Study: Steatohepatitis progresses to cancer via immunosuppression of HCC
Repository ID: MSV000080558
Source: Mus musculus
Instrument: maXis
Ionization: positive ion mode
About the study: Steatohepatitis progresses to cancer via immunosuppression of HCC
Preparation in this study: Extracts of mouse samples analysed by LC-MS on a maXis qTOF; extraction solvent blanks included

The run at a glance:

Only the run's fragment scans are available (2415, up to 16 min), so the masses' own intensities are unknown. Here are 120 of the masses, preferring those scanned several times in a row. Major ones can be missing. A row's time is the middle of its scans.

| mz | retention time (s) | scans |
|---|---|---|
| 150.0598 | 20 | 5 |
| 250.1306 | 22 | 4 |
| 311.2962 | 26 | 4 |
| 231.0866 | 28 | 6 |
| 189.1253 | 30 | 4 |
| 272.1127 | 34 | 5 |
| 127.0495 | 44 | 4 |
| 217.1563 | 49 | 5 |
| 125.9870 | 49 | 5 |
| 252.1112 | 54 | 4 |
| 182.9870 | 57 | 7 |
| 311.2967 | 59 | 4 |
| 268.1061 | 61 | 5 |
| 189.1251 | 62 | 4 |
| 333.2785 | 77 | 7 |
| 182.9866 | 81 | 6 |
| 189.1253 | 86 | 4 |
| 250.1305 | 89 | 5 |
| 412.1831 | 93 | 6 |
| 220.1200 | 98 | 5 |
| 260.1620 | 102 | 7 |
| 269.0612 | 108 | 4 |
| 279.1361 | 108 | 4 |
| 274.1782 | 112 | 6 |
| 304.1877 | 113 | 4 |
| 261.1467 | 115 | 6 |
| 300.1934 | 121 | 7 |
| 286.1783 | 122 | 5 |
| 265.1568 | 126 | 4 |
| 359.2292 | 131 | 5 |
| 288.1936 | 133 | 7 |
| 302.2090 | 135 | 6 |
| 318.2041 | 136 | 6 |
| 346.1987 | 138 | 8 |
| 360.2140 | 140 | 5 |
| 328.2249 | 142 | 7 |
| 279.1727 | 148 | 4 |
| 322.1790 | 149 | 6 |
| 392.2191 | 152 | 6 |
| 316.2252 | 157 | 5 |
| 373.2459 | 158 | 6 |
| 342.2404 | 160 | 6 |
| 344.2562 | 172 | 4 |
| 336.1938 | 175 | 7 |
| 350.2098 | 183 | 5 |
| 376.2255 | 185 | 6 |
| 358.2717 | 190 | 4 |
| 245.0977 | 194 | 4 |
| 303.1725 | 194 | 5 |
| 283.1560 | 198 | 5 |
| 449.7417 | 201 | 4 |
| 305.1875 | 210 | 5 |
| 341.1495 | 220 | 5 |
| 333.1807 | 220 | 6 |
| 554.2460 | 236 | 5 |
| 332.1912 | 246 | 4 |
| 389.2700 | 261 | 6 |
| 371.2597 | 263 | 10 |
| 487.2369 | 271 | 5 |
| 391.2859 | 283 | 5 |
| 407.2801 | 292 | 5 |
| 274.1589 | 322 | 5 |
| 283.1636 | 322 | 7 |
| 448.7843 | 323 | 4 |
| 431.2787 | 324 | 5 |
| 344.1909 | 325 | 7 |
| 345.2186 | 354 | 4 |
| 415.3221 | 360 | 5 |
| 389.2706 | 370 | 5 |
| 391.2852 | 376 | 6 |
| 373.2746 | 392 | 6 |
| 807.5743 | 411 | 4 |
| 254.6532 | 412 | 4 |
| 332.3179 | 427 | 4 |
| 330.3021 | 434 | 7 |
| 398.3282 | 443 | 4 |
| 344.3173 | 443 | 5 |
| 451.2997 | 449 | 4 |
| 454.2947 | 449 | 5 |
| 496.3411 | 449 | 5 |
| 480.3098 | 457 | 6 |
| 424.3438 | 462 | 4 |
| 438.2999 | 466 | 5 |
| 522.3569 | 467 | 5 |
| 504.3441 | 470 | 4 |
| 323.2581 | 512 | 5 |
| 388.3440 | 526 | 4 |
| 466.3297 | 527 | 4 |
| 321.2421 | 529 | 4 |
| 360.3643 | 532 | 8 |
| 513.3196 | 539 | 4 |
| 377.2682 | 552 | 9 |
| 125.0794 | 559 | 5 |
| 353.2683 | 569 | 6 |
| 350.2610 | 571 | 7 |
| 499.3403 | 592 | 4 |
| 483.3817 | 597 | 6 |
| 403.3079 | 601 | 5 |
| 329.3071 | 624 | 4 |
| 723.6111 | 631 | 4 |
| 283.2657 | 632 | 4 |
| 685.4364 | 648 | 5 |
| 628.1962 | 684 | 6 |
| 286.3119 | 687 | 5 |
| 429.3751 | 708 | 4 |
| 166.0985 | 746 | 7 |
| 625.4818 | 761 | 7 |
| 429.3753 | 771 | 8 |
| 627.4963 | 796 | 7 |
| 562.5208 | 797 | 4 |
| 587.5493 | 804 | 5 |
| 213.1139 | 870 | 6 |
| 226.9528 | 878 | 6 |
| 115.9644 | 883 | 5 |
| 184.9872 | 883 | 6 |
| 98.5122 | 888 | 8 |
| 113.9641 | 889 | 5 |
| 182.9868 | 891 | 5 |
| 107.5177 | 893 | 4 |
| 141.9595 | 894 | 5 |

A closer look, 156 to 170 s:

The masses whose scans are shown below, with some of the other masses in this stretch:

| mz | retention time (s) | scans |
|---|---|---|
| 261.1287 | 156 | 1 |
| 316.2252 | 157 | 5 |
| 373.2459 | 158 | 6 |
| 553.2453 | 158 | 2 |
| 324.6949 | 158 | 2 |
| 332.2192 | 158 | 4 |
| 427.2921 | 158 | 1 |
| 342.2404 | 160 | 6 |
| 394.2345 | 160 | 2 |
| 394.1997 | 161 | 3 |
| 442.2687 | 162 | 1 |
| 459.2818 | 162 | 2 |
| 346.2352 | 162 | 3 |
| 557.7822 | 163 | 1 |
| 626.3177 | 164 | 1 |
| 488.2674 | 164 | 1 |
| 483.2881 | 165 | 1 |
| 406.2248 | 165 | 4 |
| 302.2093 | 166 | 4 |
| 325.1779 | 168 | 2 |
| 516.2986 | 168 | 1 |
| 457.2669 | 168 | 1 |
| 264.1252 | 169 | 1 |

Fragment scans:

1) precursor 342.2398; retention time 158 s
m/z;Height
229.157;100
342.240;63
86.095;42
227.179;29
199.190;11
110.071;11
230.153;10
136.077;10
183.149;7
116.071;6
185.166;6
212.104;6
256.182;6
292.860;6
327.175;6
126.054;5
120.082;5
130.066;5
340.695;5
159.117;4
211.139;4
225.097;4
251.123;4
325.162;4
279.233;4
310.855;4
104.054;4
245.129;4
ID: Likely diprotin A, CCC(C)C(N)C(=O)N1CCCC1C(=O)NC(C(=O)O)C(C)CC or a close isomer (C17H31N3O4, [M+H]+). Estimated probability 0.86.
Ranked candidates for C17H31N3O4 [M+H]+:
- diprotin A, CCC(C)C(N)C(=O)N1CCCC1C(=O)NC(C(=O)O)C(C)CC, p=30%
- Leu-Pro-Ile, CCC(C)C(NC(=O)C1CCCN1C(=O)C(N)CC(C)C)C(=O)O, p=6%
- Ile-Pro-Leu, CCC(C)C(N)C(=O)N1CCCC1C(=O)NC(CC(C)C)C(=O)O, p=4%
- Leu-Pro-Leu, CC(C)CC(N)C(=O)N1CCCC1C(=O)NC(CC(C)C)C(=O)O, p=3%
- something else, p=57%
Peak formulas, by exact mass:
- 86.095 C5H12N+
- 110.071 C5H8N3+
- 116.071 C5H10NO2+
- 120.082 C8H10N+
- 126.054 C6H8NO2+
- 130.066 C9H8N+
- 136.077 C8H10NO+
- 159.117 C12H15+
- 183.149 C10H19N2O+
- 185.166 C10H21N2O+
- 212.104 C9H14N3O3+
- 230.153 C15H20NO+
- 256.182 C16H22N3+
- 342.240 C17H32N3O4+ precursor

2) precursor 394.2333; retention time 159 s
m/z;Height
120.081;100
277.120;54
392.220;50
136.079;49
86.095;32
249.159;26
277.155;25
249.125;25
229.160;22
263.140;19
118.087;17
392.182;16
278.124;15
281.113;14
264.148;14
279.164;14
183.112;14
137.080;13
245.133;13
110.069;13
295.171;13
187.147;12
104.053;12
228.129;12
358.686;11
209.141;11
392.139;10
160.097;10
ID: Composition C20H32N3O5+; not identified further. A better scan would help confirm this. Estimated probability 0.92.
Ranked candidates for C20H31N3O5 [M+H]+:
- Tyr-Val-Leu, CC(C)CC(NC(=O)C(NC(=O)C(N)Cc1ccc(O)cc1)C(C)C)C(=O)O, p=15%
- Tyr-Leu-Val, CC(C)CC(NC(=O)C(N)Cc1ccc(O)cc1)C(=O)NC(C(=O)O)C(C)C, p=7%
- Tyr-Val-Ile, CCC(C)C(NC(=O)C(NC(=O)C(N)Cc1ccc(O)cc1)C(C)C)C(=O)O, p=6%
- Val-Tyr-Ile, CCC(C)C(NC(=O)C(Cc1ccc(O)cc1)NC(=O)C(N)C(C)C)C(=O)O, p=3%
- something else, p=69%
Peak formulas, by exact mass:
- 86.095 C5H12N+
- 118.087 C5H12NO2+
- 120.081 C8H10N+
- 160.097 C7H14NO3+
- 183.112 C9H15N2O2+
- 187.147 C14H19+
- 229.160 C16H21O+
- 245.133 C19H17+
- 249.159 C14H21N2O2+
- 264.148 C17H18N3+
- 277.120 C14H17N2O4+
- 277.155 C15H21N2O3+
- 281.113 C13H17N2O5+

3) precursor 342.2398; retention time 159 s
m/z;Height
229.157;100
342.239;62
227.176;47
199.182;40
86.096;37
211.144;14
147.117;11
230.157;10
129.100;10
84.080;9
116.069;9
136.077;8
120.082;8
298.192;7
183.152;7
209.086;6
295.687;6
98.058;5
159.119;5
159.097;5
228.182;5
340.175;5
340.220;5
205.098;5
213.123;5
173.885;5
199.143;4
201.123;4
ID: Likely diprotin A, CCC(C)C(N)C(=O)N1CCCC1C(=O)NC(C(=O)O)C(C)CC or a close isomer (C17H31N3O4, [M+H]+). Estimated probability 0.89. Likely class: Carboxylic acids and derivatives.
Ranked candidates for C17H31N3O4 [M+H]+:
- diprotin A, CCC(C)C(N)C(=O)N1CCCC1C(=O)NC(C(=O)O)C(C)CC, p=31%
- Leu-Pro-Ile, CCC(C)C(NC(=O)C1CCCN1C(=O)C(N)CC(C)C)C(=O)O, p=6%
- Ile-Pro-Leu, CCC(C)C(N)C(=O)N1CCCC1C(=O)NC(CC(C)C)C(=O)O, p=4%
- Leu-Pro-Leu, CC(C)CC(N)C(=O)N1CCCC1C(=O)NC(CC(C)C)C(=O)O, p=3%
- something else, p=56%
Peak formulas, by exact mass:
- 84.080 C5H10N+
- 86.096 C5H12N+
- 98.058 C5H8NO+
- 116.069 C5H10NO2+
- 120.082 C8H10N+
- 147.117 C11H15+
- 199.143 C10H19N2O2+
- 199.182 C11H23N2O+
- 201.123 C9H17N2O3+
- 211.144 C11H19N2O2+
- 213.123 C10H17N2O3+
- 227.176 C12H23N2O2+
- 229.157 C16H21O+
- 342.239 C17H32N3O4+ precursor

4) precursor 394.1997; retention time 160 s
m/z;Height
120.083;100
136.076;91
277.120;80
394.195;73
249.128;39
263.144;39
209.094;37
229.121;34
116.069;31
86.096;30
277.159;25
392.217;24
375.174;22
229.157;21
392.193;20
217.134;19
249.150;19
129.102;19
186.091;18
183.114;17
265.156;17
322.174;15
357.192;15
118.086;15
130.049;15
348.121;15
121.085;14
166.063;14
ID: Best ion formula, uncertain: C19H28N3O6+. A better scan would help confirm this. Estimated probability 0.70.
Ranked candidates for C19H27N3O6 [M+H]+:
- Leu-Asp-Phe, CC(C)CC(N)C(=O)NC(CC(=O)O)C(=O)NC(Cc1ccccc1)C(=O)O, p=9%
- Asp-Leu-Phe, CC(C)CC(NC(=O)C(N)CC(=O)O)C(=O)NC(Cc1ccccc1)C(=O)O, p=6%
- Ile-Asp-Phe, CCC(C)C(N)C(=O)NC(CC(=O)O)C(=O)NC(Cc1ccccc1)C(=O)O, p=4%
- Asp-Ile-Phe, CCC(C)C(NC(=O)C(N)CC(=O)O)C(=O)NC(Cc1ccccc1)C(=O)O, p=4%
- something else, p=77%
Peak formulas, by exact mass:
- 86.096 C5H12N+
- 118.086 C5H12NO2+
- 129.102 C6H13N2O+
- 130.049 C5H8NO3+
- 136.076 C8H10NO+
- 183.114 C9H15N2O2+
- 186.091 C12H12NO+
- 217.134 C13H17N2O+
- 229.121 C15H17O2+
- 249.128 C18H17O+
- 249.150 C15H21O3+
- 265.156 C14H21N2O3+
- 322.174 C16H24N3O4+ (C3H4O2 lost)
- 394.195 C19H28N3O6+ precursor

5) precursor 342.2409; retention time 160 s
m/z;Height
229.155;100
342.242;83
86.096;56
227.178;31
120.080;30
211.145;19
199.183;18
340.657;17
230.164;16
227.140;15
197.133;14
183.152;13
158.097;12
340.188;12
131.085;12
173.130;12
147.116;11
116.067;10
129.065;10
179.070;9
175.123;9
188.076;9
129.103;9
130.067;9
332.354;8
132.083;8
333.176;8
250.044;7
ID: By mass alone: 158.097 C11H12N+, 86.096 C5H12N+. Possible markers: 86.096 (leucine or isoleucine immonium). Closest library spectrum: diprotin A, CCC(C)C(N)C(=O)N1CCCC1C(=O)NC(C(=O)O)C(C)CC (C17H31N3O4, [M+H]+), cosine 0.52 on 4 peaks; too weak to name it.

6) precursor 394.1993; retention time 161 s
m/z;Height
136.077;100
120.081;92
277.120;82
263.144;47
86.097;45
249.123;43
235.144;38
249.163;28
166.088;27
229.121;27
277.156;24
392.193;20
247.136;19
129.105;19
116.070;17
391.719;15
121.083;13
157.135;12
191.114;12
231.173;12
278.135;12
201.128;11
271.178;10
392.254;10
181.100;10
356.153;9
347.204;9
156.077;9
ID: C19H28N3O6+; most likely C19H27N3O6 as [M+H]+. No structure assigned. Estimated probability 0.92.
Peak formulas, by exact mass:
- 86.097 C5H12N+
- 116.070 C5H10NO2+
- 120.081 C8H10N+
- 156.077 C6H10N3O2+
- 157.135 C8H17N2O+
- 181.100 C14H13+
- 201.128 C14H17O+
- 229.121 C15H17O2+
- 235.144 C13H19N2O2+
- 249.123 C13H17N2O3+
- 271.178 C17H23N2O+
- 277.120 C14H17N2O4+
- 277.156 C15H21N2O3+
- 278.135 C10H20N3O6+

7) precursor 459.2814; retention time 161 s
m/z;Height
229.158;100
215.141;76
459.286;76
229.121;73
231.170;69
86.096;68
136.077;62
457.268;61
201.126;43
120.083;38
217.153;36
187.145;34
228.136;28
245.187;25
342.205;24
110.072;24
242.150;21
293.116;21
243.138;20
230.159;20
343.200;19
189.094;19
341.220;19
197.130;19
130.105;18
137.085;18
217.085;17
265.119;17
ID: Best ion formula, uncertain: C21H39N4O7+. A better scan would help confirm this. Estimated probability 0.82.
Peak formulas, by exact mass:
- 86.096 C5H12N+
- 136.077 C8H10NO+
- 187.145 C9H19N2O2+
- 217.085 C13H13O3+
- 217.153 C10H21N2O3+
- 229.121 C15H17O2+
- 229.158 C16H21O+
- 231.170 C11H23N2O3+
- 242.150 C11H20N3O3+
- 243.138 C16H19O2+
- 341.220 C16H29N4O4+
- 459.286 C21H39N4O7+ precursor

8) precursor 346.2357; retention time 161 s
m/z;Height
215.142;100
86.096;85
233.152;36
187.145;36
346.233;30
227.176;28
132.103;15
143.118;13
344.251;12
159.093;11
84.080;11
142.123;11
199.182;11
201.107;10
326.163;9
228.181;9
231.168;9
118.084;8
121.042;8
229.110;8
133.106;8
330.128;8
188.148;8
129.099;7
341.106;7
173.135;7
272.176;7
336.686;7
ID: C16H32N3O5+; most likely C16H31N3O5 as [M+H]+. No structure assigned. Estimated probability 0.94.
Peak formulas, by exact mass:
- 84.080 C5H10N+
- 86.096 C5H12N+
- 132.103 C6H14NO2+
- 142.123 C8H16NO+
- 143.118 C7H15N2O+
- 159.093 C10H11N2+
- 187.145 C9H19N2O2+
- 199.182 C11H23N2O+
- 215.142 C15H19O+
- 227.176 C12H23N2O2+
- 231.168 C11H23N2O3+
- 346.233 C16H32N3O5+ precursor

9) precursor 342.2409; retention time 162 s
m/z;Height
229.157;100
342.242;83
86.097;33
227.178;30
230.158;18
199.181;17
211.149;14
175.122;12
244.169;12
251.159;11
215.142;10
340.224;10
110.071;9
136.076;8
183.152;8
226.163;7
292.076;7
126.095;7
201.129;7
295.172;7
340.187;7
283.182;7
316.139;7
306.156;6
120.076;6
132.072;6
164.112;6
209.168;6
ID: C17H32N3O4+; most likely C17H31N3O4 as [M+H]+. No structure assigned. A better scan would help confirm this. Estimated probability 0.87.
Ranked candidates for C17H31N3O4 [M+H]+:
- diprotin A, CCC(C)C(N)C(=O)N1CCCC1C(=O)NC(C(=O)O)C(C)CC, p=31%
- Ile-Pro-Leu, CCC(C)C(N)C(=O)N1CCCC1C(=O)NC(CC(C)C)C(=O)O, p=4%
- Leu-Pro-Ile, CCC(C)C(NC(=O)C1CCCN1C(=O)C(N)CC(C)C)C(=O)O, p=4%
- something else, p=61%
Peak formulas, by exact mass:
- 86.097 C5H12N+
- 110.071 C5H8N3+
- 120.076 C3H10N3O2+
- 136.076 C8H10NO+
- 175.122 C11H15N2+
- 199.181 C11H23N2O+
- 201.129 C14H17O+
- 211.149 C16H19+
- 215.142 C15H19O+
- 244.169 C16H22NO+
- 342.242 C17H32N3O4+ precursor

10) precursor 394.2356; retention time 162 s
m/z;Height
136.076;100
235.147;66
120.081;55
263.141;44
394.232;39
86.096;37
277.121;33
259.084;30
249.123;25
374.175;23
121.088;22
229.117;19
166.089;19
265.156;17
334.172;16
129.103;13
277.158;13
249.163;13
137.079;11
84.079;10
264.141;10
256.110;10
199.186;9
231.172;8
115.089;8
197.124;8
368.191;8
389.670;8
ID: Composition C20H32N3O5+; not identified further. A better scan would help confirm this. Estimated probability 0.96.
Ranked candidates for C20H31N3O5 [M+H]+:
- Tyr-Val-Leu, CC(C)CC(NC(=O)C(NC(=O)C(N)Cc1ccc(O)cc1)C(C)C)C(=O)O, p=17%
- Tyr-Leu-Val, CC(C)CC(NC(=O)C(N)Cc1ccc(O)cc1)C(=O)NC(C(=O)O)C(C)C, p=7%
- Tyr-Val-Ile, CCC(C)C(NC(=O)C(NC(=O)C(N)Cc1ccc(O)cc1)C(C)C)C(=O)O, p=7%
- Val-Tyr-Ile, CCC(C)C(NC(=O)C(Cc1ccc(O)cc1)NC(=O)C(N)C(C)C)C(=O)O, p=4%
- something else, p=65%
Peak formulas, by exact mass:
- 84.079 C5H10N+
- 86.096 C5H12N+
- 120.081 C8H10N+
- 129.103 C6H13N2O+
- 136.076 C8H10NO+
- 229.117 C10H17N2O4+
- 231.172 C11H23N2O3+
- 235.147 C18H19+
- 249.123 C13H17N2O3+
- 249.163 C19H21+
- 264.141 C18H18NO+
- 394.232 C20H32N3O5+ precursor

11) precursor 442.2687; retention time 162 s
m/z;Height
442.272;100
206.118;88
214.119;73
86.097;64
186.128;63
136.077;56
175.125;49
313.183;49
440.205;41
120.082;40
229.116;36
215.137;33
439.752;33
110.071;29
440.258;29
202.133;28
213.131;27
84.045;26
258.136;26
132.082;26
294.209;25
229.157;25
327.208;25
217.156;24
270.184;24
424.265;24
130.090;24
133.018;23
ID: C25H36N3O4+; most likely C25H35N3O4 as [M+H]+. No structure assigned. A better scan would help confirm this. Estimated probability 0.70.
Peak formulas, by exact mass:
- 84.045 C4H6NO+
- 86.097 C5H12N+
- 110.071 C5H8N3+
- 120.082 C8H10N+
- 132.082 C9H10N+
- 136.077 C8H10NO+
- 175.125 C11H15N2+
- 186.128 C13H16N+
- 202.133 C12H16N3+
- 206.118 C12H16NO2+
- 214.119 C9H16N3O3+
- 215.137 C10H19N2O3+
- 229.116 C10H17N2O4+
- 229.157 C16H21O+
- 327.208 C20H27N2O2+
- 442.272 C25H36N3O4+ precursor

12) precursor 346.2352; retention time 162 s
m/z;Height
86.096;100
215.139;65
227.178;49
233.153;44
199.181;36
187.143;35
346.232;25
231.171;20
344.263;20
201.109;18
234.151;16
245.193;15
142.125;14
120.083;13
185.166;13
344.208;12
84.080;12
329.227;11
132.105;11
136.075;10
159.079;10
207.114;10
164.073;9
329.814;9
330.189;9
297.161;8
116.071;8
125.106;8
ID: C16H32N3O5+; most likely C16H31N3O5 as [M+H]+. No structure assigned. Estimated probability 0.94.
Peak formulas, by exact mass:
- 84.080 C5H10N+
- 86.096 C5H12N+
- 116.071 C5H10NO2+
- 125.106 C7H13N2+
- 136.075 C8H10NO+
- 185.166 C10H21N2O+
- 187.143 C9H19N2O2+
- 199.181 C11H23N2O+
- 215.139 C10H19N2O3+
- 231.171 C11H23N2O3+
- 233.153 C15H21O2+
- 346.232 C16H32N3O5+ precursor

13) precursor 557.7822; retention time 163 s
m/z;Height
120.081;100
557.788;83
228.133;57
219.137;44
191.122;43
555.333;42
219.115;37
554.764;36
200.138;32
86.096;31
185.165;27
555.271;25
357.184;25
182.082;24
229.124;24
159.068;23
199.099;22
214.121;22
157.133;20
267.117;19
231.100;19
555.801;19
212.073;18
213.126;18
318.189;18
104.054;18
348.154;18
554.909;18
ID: By mass alone: 120.081 C8H10N+, 86.096 C5H12N+. Possible markers: 120.081 (phenylalanine immonium), 86.096 (leucine or isoleucine immonium).

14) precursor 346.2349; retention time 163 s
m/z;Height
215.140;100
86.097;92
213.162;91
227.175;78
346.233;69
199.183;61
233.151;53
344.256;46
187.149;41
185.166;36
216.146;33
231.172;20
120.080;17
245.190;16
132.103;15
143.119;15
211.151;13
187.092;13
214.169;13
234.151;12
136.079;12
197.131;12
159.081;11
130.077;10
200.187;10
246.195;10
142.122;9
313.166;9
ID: C16H32N3O5+; most likely C16H31N3O5 as [M+H]+. No structure assigned. Estimated probability 0.93.
Peak formulas, by exact mass:
- 86.097 C5H12N+
- 120.080 C8H10N+
- 132.103 C6H14NO2+
- 142.122 C8H16NO+
- 143.119 C7H15N2O+
- 159.081 C11H11O+
- 185.166 C10H21N2O+
- 187.149 C14H19+
- 197.131 C15H17+
- 215.140 C10H19N2O3+
- 227.175 C12H23N2O2+
- 246.195 C15H24N3+
- 346.233 C16H32N3O5+ precursor

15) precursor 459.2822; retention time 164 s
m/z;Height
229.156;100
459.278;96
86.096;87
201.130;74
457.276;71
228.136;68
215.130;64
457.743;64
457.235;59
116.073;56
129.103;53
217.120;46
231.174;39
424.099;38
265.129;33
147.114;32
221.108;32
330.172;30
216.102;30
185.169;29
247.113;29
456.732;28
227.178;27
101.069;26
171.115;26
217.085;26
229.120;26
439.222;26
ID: C21H39N4O7+; most likely C21H38N4O7 as [M+H]+. No structure assigned. A better scan would help confirm this. Estimated probability 0.88.
Peak formulas, by exact mass:
- 86.096 C5H12N+
- 101.069 C4H9N2O+
- 129.103 C6H13N2O+
- 147.114 C6H15N2O2+
- 216.102 C13H14NO2+
- 217.085 C13H13O3+
- 221.108 C15H13N2+
- 227.178 C17H23+
- 229.156 C11H21N2O3+
- 231.174 C16H23O+
- 247.113 C18H15O+
- 265.129 C11H21O7+
- 330.172 C19H24NO4+
- 459.278 C21H39N4O7+ precursor

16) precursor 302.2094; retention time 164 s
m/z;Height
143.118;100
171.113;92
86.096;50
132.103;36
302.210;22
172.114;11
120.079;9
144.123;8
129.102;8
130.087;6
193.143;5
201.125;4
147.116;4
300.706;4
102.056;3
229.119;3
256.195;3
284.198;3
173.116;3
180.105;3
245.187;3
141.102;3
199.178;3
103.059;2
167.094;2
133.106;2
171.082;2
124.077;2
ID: C14H28N3O4+; most likely C14H27N3O4 as [M+H]+. No structure assigned. Estimated probability 0.94.
Ranked candidates for C14H27N3O4 [M+H]+:
- Gly-Ile-Ile, CCC(C)C(NC(=O)C(NC(=O)CN)C(C)CC)C(=O)O, p=17%
- Gly-Leu-Ile, CCC(C)C(NC(=O)C(CC(C)C)NC(=O)CN)C(=O)O, p=5%
- Gly-Ile-Leu, CCC(C)C(NC(=O)CN)C(=O)NC(CC(C)C)C(=O)O, p=4%
- something else, p=74%
Peak formulas, by exact mass:
- 86.096 C5H12N+
- 129.102 C6H13N2O+
- 130.087 C6H12NO2+
- 132.103 C6H14NO2+
- 143.118 C7H15N2O+
- 171.113 C8H15N2O2+
- 193.143 C9H21O4+
- 302.210 C14H28N3O4+ precursor

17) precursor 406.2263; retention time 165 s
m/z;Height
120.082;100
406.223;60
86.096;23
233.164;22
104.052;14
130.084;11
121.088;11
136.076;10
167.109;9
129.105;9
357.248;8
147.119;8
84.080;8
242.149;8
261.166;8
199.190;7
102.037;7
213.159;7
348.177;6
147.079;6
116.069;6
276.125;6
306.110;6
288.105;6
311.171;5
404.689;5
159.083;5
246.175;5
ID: By mass alone: 86.096 C5H12N+, 84.080 C5H10N+. Possible markers: 86.096 (leucine or isoleucine immonium).

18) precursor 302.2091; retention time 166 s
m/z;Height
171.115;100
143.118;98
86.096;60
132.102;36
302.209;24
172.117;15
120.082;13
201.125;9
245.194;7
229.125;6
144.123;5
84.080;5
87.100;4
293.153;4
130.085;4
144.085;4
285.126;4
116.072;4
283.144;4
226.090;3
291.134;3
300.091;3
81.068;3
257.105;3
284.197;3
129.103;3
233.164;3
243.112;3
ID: C14H28N3O4+; most likely C14H27N3O4 as [M+H]+. No structure assigned. Estimated probability 0.94.
Ranked candidates for C14H27N3O4 [M+H]+:
- Gly-Ile-Ile, CCC(C)C(NC(=O)C(NC(=O)CN)C(C)CC)C(=O)O, p=17%
- Gly-Leu-Ile, CCC(C)C(NC(=O)C(CC(C)C)NC(=O)CN)C(=O)O, p=5%
- Gly-Ile-Leu, CCC(C)C(NC(=O)CN)C(=O)NC(CC(C)C)C(=O)O, p=4%
- something else, p=74%
Peak formulas, by exact mass:
- 84.080 C5H10N+
- 86.096 C5H12N+
- 120.082 C8H10N+
- 130.085 C6H12NO2+
- 132.102 C6H14NO2+
- 143.118 C7H15N2O+
- 171.115 C13H15+
- 201.125 C9H17N2O3+
- 302.209 C14H28N3O4+ precursor

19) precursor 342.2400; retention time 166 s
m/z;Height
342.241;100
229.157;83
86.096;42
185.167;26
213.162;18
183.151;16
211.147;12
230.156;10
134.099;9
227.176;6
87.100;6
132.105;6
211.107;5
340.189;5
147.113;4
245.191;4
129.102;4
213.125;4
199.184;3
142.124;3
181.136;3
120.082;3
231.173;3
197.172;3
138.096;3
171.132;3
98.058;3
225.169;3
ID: Tentatively diprotin A, CCC(C)C(N)C(=O)N1CCCC1C(=O)NC(C(=O)O)C(C)CC or a related isomer (C17H31N3O4, [M+H]+). Estimated probability 0.60.
Ranked candidates for C17H31N3O4 [M+H]+:
- diprotin A, CCC(C)C(N)C(=O)N1CCCC1C(=O)NC(C(=O)O)C(C)CC, p=15%
- something else, p=85%
Peak formulas, by exact mass:
- 86.096 C5H12N+
- 129.102 C6H13N2O+
- 142.124 C8H16NO+
- 147.113 C6H15N2O2+
- 183.151 C10H19N2O+
- 211.107 C10H15N2O3+
- 211.147 C16H19+
- 213.125 C10H17N2O3+
- 213.162 C16H21+
- 227.176 C12H23N2O2+
- 230.156 C15H20NO+
- 342.241 C17H32N3O4+ precursor

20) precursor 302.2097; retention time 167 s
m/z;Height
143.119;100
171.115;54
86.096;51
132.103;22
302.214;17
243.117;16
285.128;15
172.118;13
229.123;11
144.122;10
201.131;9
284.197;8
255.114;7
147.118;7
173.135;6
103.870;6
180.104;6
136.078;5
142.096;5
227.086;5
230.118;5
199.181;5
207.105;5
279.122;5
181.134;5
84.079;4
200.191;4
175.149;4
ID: Best ion formula, uncertain: C14H28N3O4+. A better scan would help confirm this. Estimated probability 0.72.
Ranked candidates for C14H27N3O4 [M+H]+:
- Gly-Leu-Leu, CC(C)CC(NC(=O)C(CC(C)C)NC(=O)CN)C(=O)O, p=13%
- Gly-Ile-Leu, CCC(C)C(NC(=O)CN)C(=O)NC(CC(C)C)C(=O)O, p=7%
- Gly-Leu-Ile, CCC(C)C(NC(=O)C(CC(C)C)NC(=O)CN)C(=O)O, p=5%
- Gly-Ile-Ile, CCC(C)C(NC(=O)C(NC(=O)CN)C(C)CC)C(=O)O, p=4%
- CC(C)CC(N)C(=O)NCC(=O)NC(CC(C)C)C(=O)O, p=4%
- something else, p=67%
Peak formulas, by exact mass:
- 86.096 C5H12N+
- 132.103 C6H14NO2+
- 142.096 C6H12N3O+
- 143.119 C7H15N2O+
- 147.118 C11H15+
- 171.115 C13H15+
- 175.149 C13H19+
- 181.134 C10H17N2O+
- 199.181 C11H23N2O+
- 284.197 C14H26N3O3+ (H2O lost)

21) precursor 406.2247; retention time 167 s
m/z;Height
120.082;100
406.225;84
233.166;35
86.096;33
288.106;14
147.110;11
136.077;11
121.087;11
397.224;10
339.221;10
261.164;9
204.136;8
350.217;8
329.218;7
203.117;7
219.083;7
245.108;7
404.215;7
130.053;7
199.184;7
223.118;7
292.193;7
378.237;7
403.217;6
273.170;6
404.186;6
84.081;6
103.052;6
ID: By mass alone: 86.096 C5H12N+, 84.081 C5H10N+. Possible markers: 86.096 (leucine or isoleucine immonium).

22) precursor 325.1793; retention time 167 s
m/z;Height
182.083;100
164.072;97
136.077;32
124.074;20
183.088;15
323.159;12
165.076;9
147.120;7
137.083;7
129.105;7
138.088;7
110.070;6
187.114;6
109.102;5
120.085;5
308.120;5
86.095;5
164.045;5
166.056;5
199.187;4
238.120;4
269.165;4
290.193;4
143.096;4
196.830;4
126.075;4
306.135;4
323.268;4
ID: Best ion formula, uncertain: C16H25N2O5+. The call may need more than this one scan.

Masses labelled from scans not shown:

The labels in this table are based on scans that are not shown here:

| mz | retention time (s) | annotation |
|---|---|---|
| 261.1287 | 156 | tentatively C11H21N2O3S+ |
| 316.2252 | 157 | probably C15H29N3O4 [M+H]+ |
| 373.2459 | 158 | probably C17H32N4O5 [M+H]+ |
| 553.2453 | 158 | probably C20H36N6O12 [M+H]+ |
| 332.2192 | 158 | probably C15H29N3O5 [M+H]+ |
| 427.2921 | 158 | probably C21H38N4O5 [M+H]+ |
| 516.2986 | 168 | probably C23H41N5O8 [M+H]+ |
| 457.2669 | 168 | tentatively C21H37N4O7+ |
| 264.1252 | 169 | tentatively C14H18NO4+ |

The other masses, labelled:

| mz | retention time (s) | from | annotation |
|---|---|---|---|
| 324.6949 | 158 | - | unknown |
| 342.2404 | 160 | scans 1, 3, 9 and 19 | likely diprotin A or an isomer, C17H31N3O4 [M+H]+ |
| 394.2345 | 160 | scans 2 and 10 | probably C20H32N3O5+ |
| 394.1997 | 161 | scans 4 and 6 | probably C19H27N3O6 [M+H]+ |
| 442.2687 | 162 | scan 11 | probably C25H35N3O4 [M+H]+ |
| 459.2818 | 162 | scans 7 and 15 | probably C21H38N4O7 [M+H]+ |
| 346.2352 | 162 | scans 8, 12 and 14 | probably C16H31N3O5 [M+H]+ |
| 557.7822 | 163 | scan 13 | unknown |
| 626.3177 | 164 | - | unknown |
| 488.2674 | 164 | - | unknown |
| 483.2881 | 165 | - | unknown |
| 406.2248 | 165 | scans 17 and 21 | unknown |
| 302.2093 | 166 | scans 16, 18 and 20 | probably C14H27N3O4 [M+H]+ |
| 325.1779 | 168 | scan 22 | tentatively C16H25N2O5+ |